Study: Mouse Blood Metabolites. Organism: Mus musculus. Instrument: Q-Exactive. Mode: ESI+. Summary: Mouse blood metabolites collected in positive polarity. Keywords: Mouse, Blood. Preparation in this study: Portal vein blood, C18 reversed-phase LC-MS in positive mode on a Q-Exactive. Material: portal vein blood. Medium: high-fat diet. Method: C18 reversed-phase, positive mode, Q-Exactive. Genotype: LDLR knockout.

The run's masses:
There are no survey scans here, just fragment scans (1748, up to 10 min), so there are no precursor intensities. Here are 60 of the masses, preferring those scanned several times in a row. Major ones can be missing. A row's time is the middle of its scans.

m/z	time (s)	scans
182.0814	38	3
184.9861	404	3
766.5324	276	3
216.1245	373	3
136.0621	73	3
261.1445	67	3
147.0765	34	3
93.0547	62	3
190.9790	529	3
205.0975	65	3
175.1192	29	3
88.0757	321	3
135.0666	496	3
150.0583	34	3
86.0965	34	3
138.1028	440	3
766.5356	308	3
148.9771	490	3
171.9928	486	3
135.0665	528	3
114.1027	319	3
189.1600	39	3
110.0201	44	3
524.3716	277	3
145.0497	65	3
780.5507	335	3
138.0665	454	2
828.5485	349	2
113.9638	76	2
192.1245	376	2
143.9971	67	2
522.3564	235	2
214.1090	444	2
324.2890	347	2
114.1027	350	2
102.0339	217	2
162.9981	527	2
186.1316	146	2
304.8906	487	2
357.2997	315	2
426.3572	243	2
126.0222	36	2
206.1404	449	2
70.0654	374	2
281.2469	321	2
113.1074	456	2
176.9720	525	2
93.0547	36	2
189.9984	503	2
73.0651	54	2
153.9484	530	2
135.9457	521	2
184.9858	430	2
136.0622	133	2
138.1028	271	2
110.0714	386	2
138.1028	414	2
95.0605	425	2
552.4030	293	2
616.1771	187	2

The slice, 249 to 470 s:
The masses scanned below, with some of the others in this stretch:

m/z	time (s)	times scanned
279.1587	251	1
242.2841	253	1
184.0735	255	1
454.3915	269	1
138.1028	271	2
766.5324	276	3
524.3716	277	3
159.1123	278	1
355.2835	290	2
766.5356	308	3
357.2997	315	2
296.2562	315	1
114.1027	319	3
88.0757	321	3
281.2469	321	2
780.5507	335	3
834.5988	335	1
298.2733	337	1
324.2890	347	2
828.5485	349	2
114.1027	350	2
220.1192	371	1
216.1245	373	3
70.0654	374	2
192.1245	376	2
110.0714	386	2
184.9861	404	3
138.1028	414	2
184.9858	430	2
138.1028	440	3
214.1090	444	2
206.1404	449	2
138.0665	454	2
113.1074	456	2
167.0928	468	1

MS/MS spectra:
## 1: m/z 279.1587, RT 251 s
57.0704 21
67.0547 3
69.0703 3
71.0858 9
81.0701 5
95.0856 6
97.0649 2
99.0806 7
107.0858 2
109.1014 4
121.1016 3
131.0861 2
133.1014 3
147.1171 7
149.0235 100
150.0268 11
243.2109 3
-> [M+H]+ of C16H22O4. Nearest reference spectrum Dibutyl phthalate, CCCCOC(=O)c1ccccc1C(=O)OCCCC; the fit is partial, so an isomer is as likely. The isomer Diisobutyl phthalate (CC(C)COC(=O)c1ccccc1C(=O)OCC(C)C) fits about as well.
Assigned peaks:
149.0235 C8H5O3+
133.1014 C10H13+
131.0861 C10H11+
121.1016 C9H13+
109.1014 C8H13+
95.0856 C7H11+
81.0701 C6H9+
69.0703 C5H9+
67.0547 C5H7+
57.0704 C4H9+

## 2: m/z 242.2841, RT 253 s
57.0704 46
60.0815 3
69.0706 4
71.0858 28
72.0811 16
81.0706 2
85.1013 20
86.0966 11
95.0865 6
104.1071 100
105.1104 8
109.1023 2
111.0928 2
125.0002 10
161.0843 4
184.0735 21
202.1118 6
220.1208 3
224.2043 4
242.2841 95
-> Composition C16H36N+; not identified further. Estimated probability 1.00.
Assigned peaks:
242.2841 C16H36N+ precursor
86.0966 C5H12N+
85.1013 C6H13+
72.0811 C4H10N+
71.0858 C5H11+
57.0704 C4H9+

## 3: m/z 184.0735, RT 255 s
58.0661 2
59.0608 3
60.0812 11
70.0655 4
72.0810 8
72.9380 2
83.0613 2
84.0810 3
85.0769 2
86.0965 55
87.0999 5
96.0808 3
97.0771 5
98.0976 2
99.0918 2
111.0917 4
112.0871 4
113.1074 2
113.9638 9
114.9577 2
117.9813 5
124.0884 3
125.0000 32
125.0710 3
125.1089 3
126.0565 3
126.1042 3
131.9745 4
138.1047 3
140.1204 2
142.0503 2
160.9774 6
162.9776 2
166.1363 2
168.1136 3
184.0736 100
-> Composition C5H15NO4P+; not identified further. Estimated probability 0.99. Class: Organic phosphoric acids and derivatives. May be an in-source fragment.
Assigned peaks:
184.0736 C5H15NO4P+ precursor
125.0000 C2H6O4P+ loss of C3H9N
86.0965 C5H12N+ loss of H3PO4
84.0810 C5H10N+
72.0810 C4H10N+
70.0655 C4H8N+
60.0812 C3H10N+
58.0661 C3H8N+

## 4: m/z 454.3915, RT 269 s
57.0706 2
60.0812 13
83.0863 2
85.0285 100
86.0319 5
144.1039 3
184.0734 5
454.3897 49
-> Composition C27H52NO4+; not identified further. A better scan would help confirm this. Estimated probability 0.93.
Assigned peaks:
454.3897 C27H52NO4+ precursor
85.0285 C4H5O2+
60.0812 C3H10N+

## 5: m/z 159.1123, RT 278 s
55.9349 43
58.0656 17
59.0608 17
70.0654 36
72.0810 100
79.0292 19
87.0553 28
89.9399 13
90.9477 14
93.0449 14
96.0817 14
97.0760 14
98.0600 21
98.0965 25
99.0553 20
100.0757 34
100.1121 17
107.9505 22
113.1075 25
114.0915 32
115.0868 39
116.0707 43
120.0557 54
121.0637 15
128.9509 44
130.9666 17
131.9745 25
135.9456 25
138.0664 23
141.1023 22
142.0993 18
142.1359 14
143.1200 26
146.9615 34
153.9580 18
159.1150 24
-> Ion C7H15N2O2+, likely [M+H]+ of C7H14N2O2; structure open. Estimated probability 0.95.
Structure candidates for C7H14N2O2 [M+H]+, most likely first:
CC(=O)C(=O)NCCCCN (in silico) (15%)
CC(=N)CCCC(N)C(=O)O (in silico) (3%)
something else (82%)
Assigned peaks:
141.1023 C7H13N2O+ loss of H2O
116.0707 C5H10NO2+ loss of C2H5N
115.0868 C5H11N2O+ loss of C2H4O
114.0915 C6H12NO+ loss of CH3NO
113.1075 C6H13N2+ loss of CH2O2
100.1121 C6H14N+ loss of CHNO2
100.0757 C5H10NO+ loss of C2H5NO
99.0553 C4H7N2O+ loss of C3H8O
98.0965 C6H12N+ loss of CH3NO2
98.0600 C5H8NO+ loss of C2H7NO
97.0760 C5H9N2+ loss of C2H6O2
96.0817 C6H10N+ loss of CH5NO2
93.0449 C5H5N2+
87.0553 C3H7N2O+ loss of C4H8O
79.0292 C4H3N2+
72.0810 C4H10N+ loss of C3H5NO2
70.0654 C4H8N+ loss of C3H7NO2
59.0608 C2H7N2+
58.0656 C3H8N+

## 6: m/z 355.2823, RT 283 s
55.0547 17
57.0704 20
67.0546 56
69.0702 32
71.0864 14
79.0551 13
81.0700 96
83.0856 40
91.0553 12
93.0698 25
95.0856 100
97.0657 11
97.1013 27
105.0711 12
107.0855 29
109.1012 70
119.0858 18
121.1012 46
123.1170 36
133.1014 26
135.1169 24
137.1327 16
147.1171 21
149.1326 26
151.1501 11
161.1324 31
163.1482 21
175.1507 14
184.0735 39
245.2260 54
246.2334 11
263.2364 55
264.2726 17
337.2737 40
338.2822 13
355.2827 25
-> C21H38O4, [M+H]+: MG 18:2 or an isomer (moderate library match).
Assigned peaks:
355.2827 C21H39O4+ precursor
337.2737 C21H37O3+ loss of H2O
263.2364 C18H31O+ loss of C3H8O3
245.2260 C18H29+
163.1482 C12H19+
161.1324 C12H17+
149.1326 C11H17+
147.1171 C11H15+
137.1327 C10H17+
135.1169 C10H15+
133.1014 C10H13+
123.1170 C9H15+
121.1012 C9H13+
119.0858 C9H11+
109.1012 C8H13+
107.0855 C8H11+
105.0711 C8H9+
97.1013 C7H13+
97.0657 C6H9O+
95.0856 C7H11+
93.0698 C7H9+
91.0553 C7H7+
83.0856 C6H11+
81.0700 C6H9+
79.0551 C6H7+

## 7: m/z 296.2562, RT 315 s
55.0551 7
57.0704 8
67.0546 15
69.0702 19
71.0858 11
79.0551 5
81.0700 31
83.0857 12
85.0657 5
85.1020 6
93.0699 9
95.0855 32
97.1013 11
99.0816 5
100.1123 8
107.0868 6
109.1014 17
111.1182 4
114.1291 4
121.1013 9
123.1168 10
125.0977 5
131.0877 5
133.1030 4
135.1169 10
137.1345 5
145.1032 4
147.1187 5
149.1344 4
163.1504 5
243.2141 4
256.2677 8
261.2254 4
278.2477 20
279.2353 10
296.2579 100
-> Composition C18H34NO2+; not identified further. Estimated probability 1.00.
Assigned peaks:
296.2579 C18H34NO2+ precursor
278.2477 C18H32NO+ loss of H2O
135.1169 C10H15+
123.1168 C9H15+
121.1013 C9H13+
114.1291 C7H16N+
111.1182 C8H15+
109.1014 C8H13+
107.0868 C8H11+
100.1123 C6H14N+
99.0816 C6H11O+
97.1013 C7H13+
95.0855 C7H11+
93.0699 C7H9+
85.1020 C6H13+
85.0657 C5H9O+
83.0857 C6H11+
81.0700 C6H9+
79.0551 C6H7+
71.0858 C5H11+
69.0702 C5H9+
67.0546 C5H7+
57.0704 C4H9+
55.0551 C4H7+

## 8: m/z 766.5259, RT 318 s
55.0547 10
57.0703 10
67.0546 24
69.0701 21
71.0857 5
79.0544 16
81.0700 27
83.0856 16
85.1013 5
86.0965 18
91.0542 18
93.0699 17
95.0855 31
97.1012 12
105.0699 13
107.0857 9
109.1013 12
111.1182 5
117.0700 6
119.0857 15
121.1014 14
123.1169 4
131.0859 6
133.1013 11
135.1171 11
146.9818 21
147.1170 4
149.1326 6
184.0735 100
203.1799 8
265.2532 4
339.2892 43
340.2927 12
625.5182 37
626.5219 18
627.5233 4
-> Low-mass fragments fit 149.1326 C11H17+, 135.1171 C10H15+, 133.1013 C10H13+, 131.0859 C10H11+, 121.1014 C9H13+, 119.0857 C9H11+, 117.0700 C9H9+, 111.1182 C8H15+, 109.1013 C8H13+, 107.0857 C8H11+, 105.0699 C8H9+, 97.1012 C7H13+, 95.0855 C7H11+, 93.0699 C7H9+, 91.0542 C7H7+, 86.0965 C5H12N+, 83.0856 C6H11+, 81.0700 C6H9+, 79.0544 C6H7+, 71.0857 C5H11+, 69.0701 C5H9+, 67.0546 C5H7+, 57.0703 C4H9+, 55.0547 C4H7+. Possible markers: 91.0542 (benzyl or tropylium).

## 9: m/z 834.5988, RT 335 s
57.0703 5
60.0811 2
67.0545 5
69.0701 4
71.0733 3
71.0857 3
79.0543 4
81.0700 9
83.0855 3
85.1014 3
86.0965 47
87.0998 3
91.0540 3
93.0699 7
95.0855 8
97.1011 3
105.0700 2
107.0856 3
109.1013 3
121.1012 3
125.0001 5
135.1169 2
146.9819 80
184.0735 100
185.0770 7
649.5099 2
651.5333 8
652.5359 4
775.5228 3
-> [M+H]+ of PC 40:6, C48H84NO8P. Estimated probability 0.93.
Assigned peaks:
184.0735 C5H15NO4P+
125.0001 C2H6O4P+
95.0855 C7H11+
93.0699 C7H9+
86.0965 C5H12N+
81.0700 C6H9+
67.0545 C5H7+
57.0703 C4H9+

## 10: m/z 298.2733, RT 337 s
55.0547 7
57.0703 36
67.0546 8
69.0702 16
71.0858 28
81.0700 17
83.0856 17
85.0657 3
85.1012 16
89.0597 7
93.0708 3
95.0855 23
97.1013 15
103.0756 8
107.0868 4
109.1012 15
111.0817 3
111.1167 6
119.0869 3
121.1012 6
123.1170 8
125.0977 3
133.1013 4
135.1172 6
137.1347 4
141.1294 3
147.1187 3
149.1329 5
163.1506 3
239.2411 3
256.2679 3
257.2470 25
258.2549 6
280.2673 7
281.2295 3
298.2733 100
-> Composition C18H36NO2+; not identified further. Estimated probability 1.00.
Assigned peaks:
298.2733 C18H36NO2+ precursor
257.2470 C16H33O2+ loss of C2H3N
149.1329 C11H17+
135.1172 C10H15+
133.1013 C10H13+
123.1170 C9H15+
121.1012 C9H13+
119.0869 C9H11+
111.1167 C8H15+
111.0817 C7H11O+
109.1012 C8H13+
107.0868 C8H11+
103.0756 C5H11O2+
97.1013 C7H13+
95.0855 C7H11+
93.0708 C7H9+
85.1012 C6H13+
85.0657 C5H9O+
83.0856 C6H11+
81.0700 C6H9+
71.0858 C5H11+
69.0702 C5H9+
67.0546 C5H7+
57.0703 C4H9+
55.0547 C4H7+

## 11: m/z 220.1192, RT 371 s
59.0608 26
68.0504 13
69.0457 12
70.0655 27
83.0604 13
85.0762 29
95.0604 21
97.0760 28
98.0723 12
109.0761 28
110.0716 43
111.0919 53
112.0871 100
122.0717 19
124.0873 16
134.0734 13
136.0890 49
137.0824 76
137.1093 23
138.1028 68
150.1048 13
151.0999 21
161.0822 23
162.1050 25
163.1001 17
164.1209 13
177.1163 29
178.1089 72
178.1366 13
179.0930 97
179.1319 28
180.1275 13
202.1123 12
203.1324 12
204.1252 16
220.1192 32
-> Tentative composition C10H14N5O+. Estimated probability 0.69.
Assigned peaks:
220.1192 C10H14N5O+ precursor
179.0930 C8H11N4O+ loss of C2H3N
178.1089 C8H12N5+ loss of C2H2O
161.0822 C8H9N4+ loss of C2H5NO
138.1028 C7H12N3+ loss of C3H2N2O
137.0824 C6H9N4+ loss of C4H5NO
124.0873 C6H10N3+ loss of C4H4N2O
122.0717 C6H8N3+ loss of C4H6N2O
112.0871 C5H10N3+
111.0919 C6H11N2+
110.0716 C5H8N3+
109.0761 C6H9N2+
98.0723 C4H8N3+
97.0760 C5H9N2+
95.0604 C5H7N2+
85.0762 C4H9N2+
83.0604 C4H7N2+
70.0655 C4H8N+
69.0457 C3H5N2+
68.0504 C4H6N+
59.0608 C2H7N2+

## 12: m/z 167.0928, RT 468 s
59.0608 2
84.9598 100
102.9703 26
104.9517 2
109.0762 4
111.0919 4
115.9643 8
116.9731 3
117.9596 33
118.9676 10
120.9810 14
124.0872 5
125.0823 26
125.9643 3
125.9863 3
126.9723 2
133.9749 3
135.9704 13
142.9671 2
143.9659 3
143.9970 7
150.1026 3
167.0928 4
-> Composition C7H11N4O+; not identified further. A better scan would help confirm this. Much of the strong signal is not assigned to this ion.

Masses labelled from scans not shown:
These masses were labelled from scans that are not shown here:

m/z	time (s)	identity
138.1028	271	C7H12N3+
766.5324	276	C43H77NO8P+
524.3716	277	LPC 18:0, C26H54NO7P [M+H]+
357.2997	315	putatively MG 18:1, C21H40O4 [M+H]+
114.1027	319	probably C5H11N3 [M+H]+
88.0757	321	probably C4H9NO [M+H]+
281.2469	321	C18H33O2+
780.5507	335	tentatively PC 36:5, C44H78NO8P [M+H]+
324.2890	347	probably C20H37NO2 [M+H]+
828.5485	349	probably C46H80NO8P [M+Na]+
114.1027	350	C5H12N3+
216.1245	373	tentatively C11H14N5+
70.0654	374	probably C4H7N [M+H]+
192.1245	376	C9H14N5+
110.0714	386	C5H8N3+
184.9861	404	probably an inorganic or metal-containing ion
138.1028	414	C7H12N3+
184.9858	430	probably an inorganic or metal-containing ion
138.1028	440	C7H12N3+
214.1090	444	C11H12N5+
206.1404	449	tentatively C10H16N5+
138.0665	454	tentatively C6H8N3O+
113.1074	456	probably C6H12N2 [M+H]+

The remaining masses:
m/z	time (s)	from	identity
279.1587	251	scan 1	tentatively Dibutyl phthalate or an isomer, C16H22O4 [M+H]+, usually a lab contaminant
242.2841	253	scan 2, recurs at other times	C16H36N+ (perhaps background, or a peak's tail)
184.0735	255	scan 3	C5H15NO4P+
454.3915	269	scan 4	probably C27H52NO4+
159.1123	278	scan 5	probably C7H14N2O2 [M+H]+
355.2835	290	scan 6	tentatively MG 18:2 or an isomer, C21H38O4 [M+H]+
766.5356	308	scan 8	unknown
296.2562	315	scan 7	C18H34NO2+
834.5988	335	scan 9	PC 40:6, C48H84NO8P [M+H]+
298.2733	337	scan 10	C18H36NO2+
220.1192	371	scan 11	tentatively C10H14N5O+
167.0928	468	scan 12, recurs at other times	probably C7H11N4O+ (the spectrum may be mixed) (perhaps background, or a peak's tail)